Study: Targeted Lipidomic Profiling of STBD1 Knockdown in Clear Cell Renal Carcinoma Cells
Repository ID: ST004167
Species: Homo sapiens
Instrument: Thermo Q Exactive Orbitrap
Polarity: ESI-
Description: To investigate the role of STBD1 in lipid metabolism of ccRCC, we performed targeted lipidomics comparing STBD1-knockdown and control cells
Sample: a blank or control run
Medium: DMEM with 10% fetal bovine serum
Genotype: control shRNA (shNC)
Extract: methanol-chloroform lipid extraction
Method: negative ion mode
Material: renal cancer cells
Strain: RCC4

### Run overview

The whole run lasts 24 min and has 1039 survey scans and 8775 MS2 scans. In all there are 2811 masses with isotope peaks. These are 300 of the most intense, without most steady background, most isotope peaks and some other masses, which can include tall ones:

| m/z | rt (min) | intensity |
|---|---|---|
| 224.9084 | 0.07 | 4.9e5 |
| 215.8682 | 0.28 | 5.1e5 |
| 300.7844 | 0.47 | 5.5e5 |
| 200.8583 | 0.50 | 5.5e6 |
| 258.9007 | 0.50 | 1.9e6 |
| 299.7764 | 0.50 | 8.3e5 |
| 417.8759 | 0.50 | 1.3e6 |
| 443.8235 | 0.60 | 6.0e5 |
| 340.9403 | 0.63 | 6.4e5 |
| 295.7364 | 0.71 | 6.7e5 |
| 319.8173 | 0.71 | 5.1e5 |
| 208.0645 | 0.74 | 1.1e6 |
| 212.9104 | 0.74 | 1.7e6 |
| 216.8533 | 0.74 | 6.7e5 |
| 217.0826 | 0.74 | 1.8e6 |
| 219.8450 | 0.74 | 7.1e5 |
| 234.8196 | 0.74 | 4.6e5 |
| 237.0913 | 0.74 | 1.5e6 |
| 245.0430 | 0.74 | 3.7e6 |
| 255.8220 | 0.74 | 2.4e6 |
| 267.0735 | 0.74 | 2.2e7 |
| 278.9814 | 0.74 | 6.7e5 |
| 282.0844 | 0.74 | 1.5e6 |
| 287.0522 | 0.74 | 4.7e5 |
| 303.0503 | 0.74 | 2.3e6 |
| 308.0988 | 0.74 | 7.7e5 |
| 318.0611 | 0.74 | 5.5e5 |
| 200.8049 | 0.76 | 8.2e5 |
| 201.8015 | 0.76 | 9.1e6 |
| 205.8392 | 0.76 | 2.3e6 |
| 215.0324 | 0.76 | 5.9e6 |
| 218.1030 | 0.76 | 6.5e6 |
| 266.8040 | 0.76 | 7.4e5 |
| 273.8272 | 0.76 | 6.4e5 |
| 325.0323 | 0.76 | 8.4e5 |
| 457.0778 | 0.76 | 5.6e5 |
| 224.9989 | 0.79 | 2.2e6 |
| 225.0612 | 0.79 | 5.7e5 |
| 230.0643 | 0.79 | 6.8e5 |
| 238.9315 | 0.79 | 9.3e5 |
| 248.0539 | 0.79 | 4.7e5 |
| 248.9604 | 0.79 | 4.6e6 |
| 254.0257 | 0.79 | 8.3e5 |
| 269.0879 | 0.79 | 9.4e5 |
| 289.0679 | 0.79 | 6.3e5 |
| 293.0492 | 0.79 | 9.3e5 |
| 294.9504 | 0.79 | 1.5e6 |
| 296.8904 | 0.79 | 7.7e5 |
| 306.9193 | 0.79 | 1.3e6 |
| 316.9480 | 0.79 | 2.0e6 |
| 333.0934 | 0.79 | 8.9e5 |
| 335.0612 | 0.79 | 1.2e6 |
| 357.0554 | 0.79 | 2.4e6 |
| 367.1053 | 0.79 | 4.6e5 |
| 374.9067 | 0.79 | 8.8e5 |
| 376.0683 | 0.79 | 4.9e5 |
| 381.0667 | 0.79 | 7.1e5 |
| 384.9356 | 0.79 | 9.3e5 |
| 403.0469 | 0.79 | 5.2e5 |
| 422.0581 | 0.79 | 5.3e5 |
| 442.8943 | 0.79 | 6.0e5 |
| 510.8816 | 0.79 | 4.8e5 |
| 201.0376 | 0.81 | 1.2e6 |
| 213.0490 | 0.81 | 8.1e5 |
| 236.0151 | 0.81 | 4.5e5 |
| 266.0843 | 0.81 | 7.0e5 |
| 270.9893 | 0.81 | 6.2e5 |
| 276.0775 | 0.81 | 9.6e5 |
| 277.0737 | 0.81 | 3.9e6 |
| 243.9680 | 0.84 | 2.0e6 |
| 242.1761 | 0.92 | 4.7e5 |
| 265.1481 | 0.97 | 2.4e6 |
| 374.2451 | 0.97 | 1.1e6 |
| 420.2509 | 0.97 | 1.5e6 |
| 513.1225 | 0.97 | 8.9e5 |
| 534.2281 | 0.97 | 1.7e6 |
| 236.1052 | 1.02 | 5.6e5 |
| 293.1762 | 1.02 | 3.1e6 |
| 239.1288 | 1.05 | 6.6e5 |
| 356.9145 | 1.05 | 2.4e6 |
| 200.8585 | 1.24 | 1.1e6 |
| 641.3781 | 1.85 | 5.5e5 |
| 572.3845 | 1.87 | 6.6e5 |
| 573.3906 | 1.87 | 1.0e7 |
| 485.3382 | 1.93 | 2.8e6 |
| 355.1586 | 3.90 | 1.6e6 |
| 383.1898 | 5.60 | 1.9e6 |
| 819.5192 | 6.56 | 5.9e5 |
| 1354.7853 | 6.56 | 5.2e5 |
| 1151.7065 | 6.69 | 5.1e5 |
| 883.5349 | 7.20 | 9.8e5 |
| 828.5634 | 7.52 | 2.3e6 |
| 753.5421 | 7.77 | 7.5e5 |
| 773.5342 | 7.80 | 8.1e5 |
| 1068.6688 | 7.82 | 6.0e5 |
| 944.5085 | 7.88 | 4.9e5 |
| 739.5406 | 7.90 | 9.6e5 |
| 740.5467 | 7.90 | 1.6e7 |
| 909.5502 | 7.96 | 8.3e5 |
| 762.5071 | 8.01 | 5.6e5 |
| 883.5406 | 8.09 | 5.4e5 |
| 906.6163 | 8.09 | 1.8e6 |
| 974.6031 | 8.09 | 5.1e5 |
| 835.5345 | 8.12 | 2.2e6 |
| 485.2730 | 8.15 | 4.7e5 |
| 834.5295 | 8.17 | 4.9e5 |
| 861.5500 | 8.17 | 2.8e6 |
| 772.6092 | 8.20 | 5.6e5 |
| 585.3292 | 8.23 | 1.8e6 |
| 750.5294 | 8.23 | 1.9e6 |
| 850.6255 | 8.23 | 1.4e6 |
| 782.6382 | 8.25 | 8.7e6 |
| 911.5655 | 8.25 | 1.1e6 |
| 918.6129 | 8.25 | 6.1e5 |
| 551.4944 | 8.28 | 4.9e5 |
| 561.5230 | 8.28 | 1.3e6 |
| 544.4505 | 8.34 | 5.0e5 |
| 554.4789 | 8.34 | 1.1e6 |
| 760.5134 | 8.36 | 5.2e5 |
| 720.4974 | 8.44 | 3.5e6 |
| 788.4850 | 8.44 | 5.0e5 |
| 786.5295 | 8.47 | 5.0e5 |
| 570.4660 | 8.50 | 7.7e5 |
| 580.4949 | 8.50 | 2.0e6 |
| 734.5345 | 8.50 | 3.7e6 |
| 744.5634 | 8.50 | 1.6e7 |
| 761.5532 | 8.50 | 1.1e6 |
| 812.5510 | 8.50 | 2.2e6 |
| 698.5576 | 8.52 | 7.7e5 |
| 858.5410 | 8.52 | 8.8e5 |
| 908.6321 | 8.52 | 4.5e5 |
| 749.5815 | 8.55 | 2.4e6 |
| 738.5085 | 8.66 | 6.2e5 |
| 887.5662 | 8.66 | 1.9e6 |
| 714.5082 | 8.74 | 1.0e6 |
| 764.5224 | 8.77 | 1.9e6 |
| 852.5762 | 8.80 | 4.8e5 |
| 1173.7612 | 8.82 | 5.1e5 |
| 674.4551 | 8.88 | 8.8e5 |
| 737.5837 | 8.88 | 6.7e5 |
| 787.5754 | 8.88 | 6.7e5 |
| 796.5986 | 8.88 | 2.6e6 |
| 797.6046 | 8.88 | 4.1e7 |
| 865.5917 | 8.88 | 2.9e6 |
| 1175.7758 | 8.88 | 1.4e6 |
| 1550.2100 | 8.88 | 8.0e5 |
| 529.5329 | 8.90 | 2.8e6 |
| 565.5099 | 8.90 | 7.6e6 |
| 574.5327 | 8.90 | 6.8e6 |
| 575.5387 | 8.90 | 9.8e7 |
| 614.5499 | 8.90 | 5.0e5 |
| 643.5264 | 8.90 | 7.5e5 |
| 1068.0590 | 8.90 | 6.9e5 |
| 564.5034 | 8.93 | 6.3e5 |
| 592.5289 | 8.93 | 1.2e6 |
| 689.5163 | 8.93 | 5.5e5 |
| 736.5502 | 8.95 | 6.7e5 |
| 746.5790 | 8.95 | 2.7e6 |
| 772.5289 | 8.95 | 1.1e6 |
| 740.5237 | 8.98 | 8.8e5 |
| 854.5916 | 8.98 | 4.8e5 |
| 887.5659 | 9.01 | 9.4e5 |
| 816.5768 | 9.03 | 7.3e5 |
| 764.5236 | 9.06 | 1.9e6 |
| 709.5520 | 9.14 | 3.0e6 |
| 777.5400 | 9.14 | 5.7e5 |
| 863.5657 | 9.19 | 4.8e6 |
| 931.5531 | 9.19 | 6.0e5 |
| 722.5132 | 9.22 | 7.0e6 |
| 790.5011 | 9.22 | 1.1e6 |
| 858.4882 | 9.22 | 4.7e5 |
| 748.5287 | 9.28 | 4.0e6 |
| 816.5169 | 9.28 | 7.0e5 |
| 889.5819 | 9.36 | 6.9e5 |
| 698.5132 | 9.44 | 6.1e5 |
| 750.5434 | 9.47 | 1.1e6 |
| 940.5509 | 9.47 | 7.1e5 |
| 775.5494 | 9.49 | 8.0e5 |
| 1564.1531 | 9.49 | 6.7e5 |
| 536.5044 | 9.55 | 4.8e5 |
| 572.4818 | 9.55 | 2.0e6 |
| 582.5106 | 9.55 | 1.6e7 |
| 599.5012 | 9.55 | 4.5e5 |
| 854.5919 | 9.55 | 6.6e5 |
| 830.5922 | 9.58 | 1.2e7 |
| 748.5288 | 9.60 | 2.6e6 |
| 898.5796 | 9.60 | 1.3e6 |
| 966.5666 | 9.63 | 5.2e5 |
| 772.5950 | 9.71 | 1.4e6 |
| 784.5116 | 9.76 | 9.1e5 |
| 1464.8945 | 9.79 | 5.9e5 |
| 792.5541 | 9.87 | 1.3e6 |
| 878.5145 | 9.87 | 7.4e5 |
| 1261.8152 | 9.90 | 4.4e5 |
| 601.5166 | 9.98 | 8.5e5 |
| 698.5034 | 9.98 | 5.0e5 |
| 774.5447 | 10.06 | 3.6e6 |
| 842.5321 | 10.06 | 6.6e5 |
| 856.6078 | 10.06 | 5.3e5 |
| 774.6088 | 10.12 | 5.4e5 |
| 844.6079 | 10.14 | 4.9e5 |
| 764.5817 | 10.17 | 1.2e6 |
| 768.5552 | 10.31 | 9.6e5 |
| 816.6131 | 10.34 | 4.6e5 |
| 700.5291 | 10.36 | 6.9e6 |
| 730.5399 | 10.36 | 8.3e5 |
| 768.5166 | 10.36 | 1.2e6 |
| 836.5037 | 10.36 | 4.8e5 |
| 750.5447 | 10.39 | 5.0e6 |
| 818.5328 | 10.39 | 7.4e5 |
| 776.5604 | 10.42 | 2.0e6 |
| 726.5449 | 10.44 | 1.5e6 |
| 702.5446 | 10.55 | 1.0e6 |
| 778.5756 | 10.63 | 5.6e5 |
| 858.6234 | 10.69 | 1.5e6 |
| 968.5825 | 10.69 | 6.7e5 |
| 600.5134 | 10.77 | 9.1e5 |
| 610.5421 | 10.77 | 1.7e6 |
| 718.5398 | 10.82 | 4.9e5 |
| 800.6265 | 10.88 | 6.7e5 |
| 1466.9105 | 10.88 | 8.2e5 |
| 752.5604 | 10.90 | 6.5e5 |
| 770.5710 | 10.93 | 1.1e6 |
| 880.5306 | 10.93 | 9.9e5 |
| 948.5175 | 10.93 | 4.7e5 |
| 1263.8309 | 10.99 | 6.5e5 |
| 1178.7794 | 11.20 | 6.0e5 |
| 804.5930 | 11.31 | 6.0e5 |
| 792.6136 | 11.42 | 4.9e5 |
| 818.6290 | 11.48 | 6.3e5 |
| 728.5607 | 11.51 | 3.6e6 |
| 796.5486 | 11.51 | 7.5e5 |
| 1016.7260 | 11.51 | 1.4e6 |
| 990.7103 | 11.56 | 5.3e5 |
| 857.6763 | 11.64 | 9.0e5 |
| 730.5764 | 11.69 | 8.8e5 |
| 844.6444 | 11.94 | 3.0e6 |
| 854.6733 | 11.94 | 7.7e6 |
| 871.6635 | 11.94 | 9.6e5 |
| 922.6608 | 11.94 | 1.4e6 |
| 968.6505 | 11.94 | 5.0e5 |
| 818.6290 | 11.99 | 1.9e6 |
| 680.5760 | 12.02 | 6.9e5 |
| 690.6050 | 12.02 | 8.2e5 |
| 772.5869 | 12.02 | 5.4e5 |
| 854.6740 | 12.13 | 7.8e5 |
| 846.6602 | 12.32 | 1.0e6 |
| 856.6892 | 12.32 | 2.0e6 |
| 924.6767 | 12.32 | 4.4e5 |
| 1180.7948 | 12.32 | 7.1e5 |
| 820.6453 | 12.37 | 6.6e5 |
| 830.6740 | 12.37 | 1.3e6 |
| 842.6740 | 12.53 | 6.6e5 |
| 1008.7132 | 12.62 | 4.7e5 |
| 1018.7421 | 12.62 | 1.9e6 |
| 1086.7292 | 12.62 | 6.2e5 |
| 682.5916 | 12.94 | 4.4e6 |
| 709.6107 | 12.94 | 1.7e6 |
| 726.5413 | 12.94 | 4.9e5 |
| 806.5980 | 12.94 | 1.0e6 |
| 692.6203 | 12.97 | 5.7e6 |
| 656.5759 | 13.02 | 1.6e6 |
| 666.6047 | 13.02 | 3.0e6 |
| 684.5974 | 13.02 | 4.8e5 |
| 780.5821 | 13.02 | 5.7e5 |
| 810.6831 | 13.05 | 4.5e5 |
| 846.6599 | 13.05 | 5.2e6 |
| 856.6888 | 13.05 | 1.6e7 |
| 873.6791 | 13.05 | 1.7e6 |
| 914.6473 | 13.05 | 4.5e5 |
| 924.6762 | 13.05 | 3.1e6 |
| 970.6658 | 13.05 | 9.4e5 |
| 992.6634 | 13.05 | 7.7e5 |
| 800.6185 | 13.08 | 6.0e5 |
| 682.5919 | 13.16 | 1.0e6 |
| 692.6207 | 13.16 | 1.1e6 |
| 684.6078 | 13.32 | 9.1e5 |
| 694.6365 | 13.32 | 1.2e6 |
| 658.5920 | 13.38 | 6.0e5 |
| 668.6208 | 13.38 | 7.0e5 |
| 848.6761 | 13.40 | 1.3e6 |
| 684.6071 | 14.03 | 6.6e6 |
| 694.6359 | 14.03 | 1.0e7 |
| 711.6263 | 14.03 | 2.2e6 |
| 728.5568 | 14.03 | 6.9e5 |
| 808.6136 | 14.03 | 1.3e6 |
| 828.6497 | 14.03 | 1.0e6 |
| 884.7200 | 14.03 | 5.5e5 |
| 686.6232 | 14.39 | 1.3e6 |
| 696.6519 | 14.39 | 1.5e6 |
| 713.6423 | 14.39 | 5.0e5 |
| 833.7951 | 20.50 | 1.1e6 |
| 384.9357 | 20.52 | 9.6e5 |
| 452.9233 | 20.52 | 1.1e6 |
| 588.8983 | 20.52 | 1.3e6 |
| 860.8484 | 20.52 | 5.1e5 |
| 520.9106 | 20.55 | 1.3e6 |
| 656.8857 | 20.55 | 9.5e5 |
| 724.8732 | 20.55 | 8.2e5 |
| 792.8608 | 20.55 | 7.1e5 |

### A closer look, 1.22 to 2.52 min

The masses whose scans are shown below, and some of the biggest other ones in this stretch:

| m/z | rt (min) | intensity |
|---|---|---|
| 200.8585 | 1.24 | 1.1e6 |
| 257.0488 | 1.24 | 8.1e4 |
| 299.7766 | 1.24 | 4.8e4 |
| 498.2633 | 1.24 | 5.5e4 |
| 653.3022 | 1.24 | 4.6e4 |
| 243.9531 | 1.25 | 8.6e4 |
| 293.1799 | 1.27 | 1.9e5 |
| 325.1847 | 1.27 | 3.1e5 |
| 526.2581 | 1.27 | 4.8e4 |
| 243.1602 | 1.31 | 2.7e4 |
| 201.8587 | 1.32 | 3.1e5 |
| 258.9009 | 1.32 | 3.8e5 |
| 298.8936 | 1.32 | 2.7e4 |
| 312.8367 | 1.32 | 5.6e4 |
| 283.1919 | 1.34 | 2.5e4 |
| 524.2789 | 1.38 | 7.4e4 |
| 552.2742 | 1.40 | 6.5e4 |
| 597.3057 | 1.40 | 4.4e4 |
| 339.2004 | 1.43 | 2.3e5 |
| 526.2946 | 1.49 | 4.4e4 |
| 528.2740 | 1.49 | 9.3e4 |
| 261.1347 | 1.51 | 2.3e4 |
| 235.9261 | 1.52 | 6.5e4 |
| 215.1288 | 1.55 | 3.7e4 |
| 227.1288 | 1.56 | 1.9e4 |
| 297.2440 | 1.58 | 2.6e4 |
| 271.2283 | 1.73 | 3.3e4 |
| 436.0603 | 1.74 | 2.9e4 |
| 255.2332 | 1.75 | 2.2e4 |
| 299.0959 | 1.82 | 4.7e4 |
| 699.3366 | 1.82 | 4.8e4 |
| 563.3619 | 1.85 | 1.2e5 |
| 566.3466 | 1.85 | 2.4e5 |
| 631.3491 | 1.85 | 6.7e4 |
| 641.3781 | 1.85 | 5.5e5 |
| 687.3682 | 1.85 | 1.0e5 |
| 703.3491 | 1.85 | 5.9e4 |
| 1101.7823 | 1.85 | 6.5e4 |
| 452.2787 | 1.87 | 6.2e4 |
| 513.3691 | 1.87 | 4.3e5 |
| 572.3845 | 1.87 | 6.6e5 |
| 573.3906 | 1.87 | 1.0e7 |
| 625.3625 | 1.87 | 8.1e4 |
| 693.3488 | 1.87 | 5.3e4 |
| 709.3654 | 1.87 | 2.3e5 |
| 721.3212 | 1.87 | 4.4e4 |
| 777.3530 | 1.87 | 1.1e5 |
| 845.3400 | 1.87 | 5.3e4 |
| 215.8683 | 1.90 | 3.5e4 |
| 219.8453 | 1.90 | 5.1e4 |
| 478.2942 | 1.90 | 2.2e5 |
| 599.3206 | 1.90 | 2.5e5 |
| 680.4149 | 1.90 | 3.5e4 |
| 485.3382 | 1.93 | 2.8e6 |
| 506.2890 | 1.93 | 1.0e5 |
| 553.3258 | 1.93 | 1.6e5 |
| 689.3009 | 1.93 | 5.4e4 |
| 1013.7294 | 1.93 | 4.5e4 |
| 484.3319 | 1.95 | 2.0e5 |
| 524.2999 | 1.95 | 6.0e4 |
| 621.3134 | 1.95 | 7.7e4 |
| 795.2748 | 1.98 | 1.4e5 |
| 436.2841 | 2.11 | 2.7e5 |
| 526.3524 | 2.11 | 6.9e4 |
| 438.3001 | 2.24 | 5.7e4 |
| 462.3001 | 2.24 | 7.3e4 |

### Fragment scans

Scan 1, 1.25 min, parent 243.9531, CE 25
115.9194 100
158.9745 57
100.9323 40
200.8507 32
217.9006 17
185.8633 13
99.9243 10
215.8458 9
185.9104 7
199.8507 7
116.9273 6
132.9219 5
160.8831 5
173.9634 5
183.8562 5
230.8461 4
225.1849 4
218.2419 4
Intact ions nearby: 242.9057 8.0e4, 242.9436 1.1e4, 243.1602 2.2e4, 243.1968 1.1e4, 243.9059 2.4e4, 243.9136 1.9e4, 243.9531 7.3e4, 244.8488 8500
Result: Reads as inorganic or metal-containing ion. (p = 0.80)

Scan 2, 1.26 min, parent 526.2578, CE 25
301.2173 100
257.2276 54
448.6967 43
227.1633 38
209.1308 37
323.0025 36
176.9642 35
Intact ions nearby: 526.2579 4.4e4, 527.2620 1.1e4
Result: Best ion formula, uncertain: C26H41NO8P-.
Peak formulas, by exact mass: 301.2173: C20H29O2-; 257.2276: C19H29-; 209.1308: C9H22O3P-

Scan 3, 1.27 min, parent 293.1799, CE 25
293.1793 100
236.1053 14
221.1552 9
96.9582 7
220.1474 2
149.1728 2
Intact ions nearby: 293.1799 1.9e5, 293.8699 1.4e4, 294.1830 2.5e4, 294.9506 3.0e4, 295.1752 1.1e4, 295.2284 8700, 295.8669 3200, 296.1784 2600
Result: Likely Myristyl sulfate, CCCCCCCCCCCCCCOS(=O)(=O)O or a close isomer (C14H30O4S, [M-H]-).

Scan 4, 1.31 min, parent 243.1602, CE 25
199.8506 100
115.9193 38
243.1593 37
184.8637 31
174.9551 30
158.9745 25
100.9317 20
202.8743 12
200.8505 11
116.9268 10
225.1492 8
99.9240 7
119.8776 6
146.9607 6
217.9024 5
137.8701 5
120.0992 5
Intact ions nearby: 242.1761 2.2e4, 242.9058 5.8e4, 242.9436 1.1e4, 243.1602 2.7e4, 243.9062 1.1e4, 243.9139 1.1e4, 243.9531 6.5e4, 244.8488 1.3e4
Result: Reads as inorganic or metal-containing ion. (p = 0.80) The spectrum may be mixed.

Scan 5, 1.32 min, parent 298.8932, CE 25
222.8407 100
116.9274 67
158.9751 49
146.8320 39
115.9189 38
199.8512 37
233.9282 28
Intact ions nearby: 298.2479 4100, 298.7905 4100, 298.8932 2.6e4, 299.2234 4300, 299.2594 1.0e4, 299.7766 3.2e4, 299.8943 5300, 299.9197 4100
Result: Reads as inorganic or metal-containing ion. (p = 0.80)

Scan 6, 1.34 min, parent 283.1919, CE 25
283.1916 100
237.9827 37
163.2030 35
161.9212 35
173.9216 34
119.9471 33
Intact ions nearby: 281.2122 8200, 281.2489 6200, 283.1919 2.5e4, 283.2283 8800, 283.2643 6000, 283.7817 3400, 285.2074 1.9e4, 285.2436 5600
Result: Best ion formula, uncertain: C16H27O4-.

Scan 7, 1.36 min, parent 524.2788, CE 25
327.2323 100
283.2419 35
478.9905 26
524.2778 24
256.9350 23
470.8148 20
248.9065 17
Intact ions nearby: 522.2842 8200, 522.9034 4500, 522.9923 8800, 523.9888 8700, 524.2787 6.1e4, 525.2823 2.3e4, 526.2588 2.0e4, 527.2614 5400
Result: The ion is C27H43NO7P-. A better scan would help confirm this.

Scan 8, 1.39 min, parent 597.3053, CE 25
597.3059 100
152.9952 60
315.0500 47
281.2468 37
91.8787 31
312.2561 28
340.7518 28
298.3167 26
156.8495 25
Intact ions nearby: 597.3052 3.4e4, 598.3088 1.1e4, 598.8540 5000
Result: Likely the lipid LPI 18:1 (C27H51O12P, [M-H]-).

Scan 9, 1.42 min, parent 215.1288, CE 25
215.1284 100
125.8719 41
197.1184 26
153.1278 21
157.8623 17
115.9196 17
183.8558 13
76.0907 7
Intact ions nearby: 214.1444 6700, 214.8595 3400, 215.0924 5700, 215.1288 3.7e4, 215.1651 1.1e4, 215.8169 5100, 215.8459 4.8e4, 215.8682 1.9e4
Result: Likely formula C11H20O4 ([M-H]-, ion C11H19O4-).

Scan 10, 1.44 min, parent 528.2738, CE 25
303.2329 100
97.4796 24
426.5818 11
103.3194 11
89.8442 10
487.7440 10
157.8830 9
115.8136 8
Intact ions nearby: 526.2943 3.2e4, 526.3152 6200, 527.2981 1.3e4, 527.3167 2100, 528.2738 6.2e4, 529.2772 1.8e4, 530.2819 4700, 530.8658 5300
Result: Likely formula C26H44NO8P ([M-H]-, ion C26H43NO8P-). (p = 0.81). Likely class: Glycerophospholipids. A better scan would help confirm this.
Possible structures for C26H44NO8P [M-H]- (probability): 9% CCCCCC=CCC=CCC=CCC=CCCCC(=O)OC(COC=O)COP(=O)(O)OCCN (in silico); 4% CCCCCC=CCC=CCC=CCC=CCCCC(=O)OCC(COP(=O)(O)OCCN)OC=O (in silico); 87% not listed
Peak formulas, by exact mass: 303.2329: C20H31O2-

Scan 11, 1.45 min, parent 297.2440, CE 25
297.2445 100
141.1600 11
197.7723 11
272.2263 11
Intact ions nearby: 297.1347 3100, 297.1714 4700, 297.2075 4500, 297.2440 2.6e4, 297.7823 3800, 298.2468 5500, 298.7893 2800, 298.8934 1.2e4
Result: Best ion formula, uncertain: C18H33O3-.

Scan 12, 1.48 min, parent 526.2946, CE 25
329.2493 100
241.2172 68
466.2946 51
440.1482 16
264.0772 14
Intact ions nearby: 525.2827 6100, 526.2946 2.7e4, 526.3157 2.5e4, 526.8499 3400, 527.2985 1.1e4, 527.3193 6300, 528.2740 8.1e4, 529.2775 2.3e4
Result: Likely the lipid LPE 22:5 (C27H46NO7P, [M-H]-). A better scan would help confirm this. (p = 0.85).
Peak formulas, by exact mass: 329.2493: C22H33O2-; 241.2172: C15H29O2-

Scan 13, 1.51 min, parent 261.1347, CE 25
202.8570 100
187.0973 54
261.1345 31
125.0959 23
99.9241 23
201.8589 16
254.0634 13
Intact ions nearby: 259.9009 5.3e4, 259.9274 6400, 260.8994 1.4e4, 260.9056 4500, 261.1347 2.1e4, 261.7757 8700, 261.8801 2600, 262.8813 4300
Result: Best ion formula, uncertain: C12H21O6-. Some main peaks are unassigned, so the spectrum may be mixed.

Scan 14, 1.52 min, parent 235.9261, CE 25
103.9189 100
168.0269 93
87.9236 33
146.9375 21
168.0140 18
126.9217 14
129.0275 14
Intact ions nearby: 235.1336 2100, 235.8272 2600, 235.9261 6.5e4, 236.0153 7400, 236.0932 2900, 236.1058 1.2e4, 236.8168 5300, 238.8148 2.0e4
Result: Reads as inorganic or metal-containing ion. (p = 0.80)

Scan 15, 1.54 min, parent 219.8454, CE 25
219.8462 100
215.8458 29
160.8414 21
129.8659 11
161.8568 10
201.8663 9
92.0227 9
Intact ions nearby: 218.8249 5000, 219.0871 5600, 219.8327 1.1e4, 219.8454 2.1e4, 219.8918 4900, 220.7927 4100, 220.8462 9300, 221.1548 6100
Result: Reads as inorganic or metal-containing ion. (p = 0.80) The spectrum may be mixed.

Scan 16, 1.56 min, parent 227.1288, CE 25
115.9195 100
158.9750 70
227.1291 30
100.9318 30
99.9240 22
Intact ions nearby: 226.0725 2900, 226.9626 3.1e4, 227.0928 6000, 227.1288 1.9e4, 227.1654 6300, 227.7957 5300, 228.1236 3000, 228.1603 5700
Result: Reads as inorganic or metal-containing ion. (p = 0.80) The spectrum may be mixed.

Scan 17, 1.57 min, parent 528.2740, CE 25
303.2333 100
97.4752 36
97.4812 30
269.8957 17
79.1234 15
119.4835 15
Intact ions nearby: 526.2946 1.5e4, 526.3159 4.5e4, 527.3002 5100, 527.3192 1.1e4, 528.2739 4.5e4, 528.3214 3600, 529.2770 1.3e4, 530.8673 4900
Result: Best ion formula, uncertain: C26H43NO8P-. A better scan would help confirm this. Some main peaks are unassigned, so the spectrum may be mixed.

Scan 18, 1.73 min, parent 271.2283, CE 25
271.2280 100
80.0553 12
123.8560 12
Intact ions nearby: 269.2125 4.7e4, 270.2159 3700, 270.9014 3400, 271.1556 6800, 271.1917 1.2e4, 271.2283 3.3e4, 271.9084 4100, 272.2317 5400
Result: The ion is C16H31O3-. A better scan would help confirm this.

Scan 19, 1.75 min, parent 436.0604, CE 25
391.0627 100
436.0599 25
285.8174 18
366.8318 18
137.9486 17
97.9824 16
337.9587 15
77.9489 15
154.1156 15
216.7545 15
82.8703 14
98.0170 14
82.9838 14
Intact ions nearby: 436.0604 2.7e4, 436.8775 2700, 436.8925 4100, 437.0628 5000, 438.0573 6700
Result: Reads as inorganic or metal-containing ion. (p = 0.65)

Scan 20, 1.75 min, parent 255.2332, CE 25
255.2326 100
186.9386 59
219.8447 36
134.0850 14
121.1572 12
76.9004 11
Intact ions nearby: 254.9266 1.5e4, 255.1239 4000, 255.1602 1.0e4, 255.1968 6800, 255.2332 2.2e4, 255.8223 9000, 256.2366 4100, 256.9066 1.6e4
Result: Best ion formula, uncertain: C16H31O2-. The spectrum may be mixed.

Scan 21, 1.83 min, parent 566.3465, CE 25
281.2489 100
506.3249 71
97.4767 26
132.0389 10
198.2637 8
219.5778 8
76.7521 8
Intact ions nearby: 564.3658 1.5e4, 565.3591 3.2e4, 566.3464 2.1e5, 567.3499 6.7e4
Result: Likely the lipid LPC 18:1 (C26H52NO7P, [M+HCOO]-). (p = 0.81).
Peak formulas, by exact mass: 506.3249: C25H49NO7P- loss of C2H4O2; 281.2489: C18H33O2-

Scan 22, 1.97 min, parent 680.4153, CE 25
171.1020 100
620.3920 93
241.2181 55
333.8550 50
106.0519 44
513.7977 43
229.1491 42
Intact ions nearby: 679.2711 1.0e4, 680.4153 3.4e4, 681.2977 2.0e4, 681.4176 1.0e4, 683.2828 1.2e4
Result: Best ion formula, uncertain: C33H63NO11P-. (p = 0.50).
Peak formulas, by exact mass: 620.3920: C31H59NO9P- loss of C2H4O2; 241.2181: C15H29O2-; 171.1020: C9H15O3-; 106.0519: C3H8NO3-

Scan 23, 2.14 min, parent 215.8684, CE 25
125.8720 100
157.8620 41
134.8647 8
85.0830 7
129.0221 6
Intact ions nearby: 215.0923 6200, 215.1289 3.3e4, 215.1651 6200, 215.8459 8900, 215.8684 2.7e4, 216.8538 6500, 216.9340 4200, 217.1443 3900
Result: Reads as inorganic or metal-containing ion. A better scan would help confirm this. (p = 0.78)

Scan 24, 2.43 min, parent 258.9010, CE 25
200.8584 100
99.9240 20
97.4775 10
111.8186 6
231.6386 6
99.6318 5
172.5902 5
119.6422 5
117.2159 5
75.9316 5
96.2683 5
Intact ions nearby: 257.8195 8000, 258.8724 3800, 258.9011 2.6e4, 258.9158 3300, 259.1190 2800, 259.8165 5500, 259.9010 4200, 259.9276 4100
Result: Reads as inorganic or metal-containing ion. A better scan would help confirm this. (p = 0.78)

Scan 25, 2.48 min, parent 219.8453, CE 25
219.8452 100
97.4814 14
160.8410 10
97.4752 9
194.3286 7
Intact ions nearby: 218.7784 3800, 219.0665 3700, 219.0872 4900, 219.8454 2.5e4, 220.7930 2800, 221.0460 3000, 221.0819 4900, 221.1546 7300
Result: Reads as inorganic or metal-containing ion. A better scan would help confirm this. (p = 0.78)

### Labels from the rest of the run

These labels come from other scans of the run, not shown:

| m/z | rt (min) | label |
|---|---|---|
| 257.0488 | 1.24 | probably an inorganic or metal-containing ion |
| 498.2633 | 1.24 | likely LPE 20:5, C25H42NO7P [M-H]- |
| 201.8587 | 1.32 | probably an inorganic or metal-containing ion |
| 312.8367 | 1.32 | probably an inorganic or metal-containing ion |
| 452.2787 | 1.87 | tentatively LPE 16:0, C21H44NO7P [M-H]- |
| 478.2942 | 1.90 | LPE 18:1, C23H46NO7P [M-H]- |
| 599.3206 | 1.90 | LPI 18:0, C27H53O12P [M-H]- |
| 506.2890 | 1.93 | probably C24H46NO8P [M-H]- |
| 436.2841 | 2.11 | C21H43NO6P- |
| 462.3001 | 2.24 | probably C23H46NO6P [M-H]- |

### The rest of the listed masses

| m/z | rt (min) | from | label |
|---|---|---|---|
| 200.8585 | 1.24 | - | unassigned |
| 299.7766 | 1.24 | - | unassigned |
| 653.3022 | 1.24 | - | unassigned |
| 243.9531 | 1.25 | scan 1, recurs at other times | probably an inorganic or metal-containing ion (perhaps background, or a peak's tail) |
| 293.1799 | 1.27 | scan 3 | likely Myristyl sulfate or an isomer, C14H30O4S [M-H]-, usually a lab contaminant |
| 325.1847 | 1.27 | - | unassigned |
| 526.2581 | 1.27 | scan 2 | tentatively C26H41NO8P- |
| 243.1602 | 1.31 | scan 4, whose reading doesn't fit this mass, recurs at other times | unassigned (perhaps background, or a peak's tail) |
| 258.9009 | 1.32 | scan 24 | probably an inorganic or metal-containing ion |
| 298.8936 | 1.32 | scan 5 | probably an inorganic or metal-containing ion |
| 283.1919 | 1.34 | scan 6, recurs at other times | tentatively C16H27O4- (perhaps background, or a peak's tail) |
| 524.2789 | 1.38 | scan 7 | probably C27H43NO7P- |
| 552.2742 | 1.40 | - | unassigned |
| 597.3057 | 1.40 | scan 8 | likely LPI 18:1, C27H51O12P [M-H]- |
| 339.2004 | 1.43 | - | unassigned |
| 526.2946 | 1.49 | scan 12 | likely LPE 22:5, C27H46NO7P [M-H]- |
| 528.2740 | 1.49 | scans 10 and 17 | probably C26H44NO8P [M-H]- |
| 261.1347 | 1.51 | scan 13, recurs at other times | tentatively C12H21O6- (the spectrum may be mixed) (perhaps background, or a peak's tail) |
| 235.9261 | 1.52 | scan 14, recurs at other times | probably an inorganic or metal-containing ion (perhaps background, or a peak's tail) |
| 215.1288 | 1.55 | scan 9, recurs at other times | probably C11H20O4 [M-H]- (perhaps background, or a peak's tail) |
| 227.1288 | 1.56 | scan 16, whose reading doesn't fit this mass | unassigned |
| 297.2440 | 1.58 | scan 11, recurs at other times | tentatively C18H33O3- (perhaps background, or a peak's tail) |
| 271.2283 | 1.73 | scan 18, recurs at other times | probably C16H31O3- (perhaps background, or a peak's tail) |
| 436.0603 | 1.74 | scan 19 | probably an inorganic or metal-containing ion |
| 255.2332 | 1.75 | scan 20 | tentatively C16H31O2- (the spectrum may be mixed) |
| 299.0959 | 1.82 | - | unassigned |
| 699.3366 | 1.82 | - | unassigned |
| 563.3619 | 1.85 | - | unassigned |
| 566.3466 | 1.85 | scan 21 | likely LPC 18:1, C26H52NO7P [M+HCOO]- |
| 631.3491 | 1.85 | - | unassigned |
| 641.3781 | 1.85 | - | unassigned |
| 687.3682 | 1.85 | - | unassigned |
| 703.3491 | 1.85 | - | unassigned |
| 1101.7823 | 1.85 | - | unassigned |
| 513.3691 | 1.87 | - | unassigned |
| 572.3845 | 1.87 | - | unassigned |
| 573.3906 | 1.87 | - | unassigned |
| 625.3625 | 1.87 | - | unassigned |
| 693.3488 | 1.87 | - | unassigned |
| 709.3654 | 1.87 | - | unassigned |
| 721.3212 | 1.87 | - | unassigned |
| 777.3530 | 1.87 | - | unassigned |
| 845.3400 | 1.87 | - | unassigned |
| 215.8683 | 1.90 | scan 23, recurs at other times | probably an inorganic or metal-containing ion (perhaps background, or a peak's tail) |
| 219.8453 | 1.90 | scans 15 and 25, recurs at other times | probably an inorganic or metal-containing ion (perhaps background, or a peak's tail) |
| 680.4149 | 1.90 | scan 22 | tentatively C33H63NO11P- |
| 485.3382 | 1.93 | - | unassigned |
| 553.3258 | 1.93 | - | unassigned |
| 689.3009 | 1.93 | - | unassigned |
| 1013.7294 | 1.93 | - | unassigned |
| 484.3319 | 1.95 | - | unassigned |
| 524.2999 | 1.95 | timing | probably [M+HCOO]- of the molecule that gives 478.2942 (LPE 18:1) |
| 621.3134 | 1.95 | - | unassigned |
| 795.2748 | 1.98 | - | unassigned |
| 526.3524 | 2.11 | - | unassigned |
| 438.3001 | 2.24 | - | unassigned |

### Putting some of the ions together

- At 1.90 min, 2 masses probably come from one molecule, LPE 18:1 (C23H46NO7P): 478.2942 [M-H]- and 524.2999 [M+HCOO]-.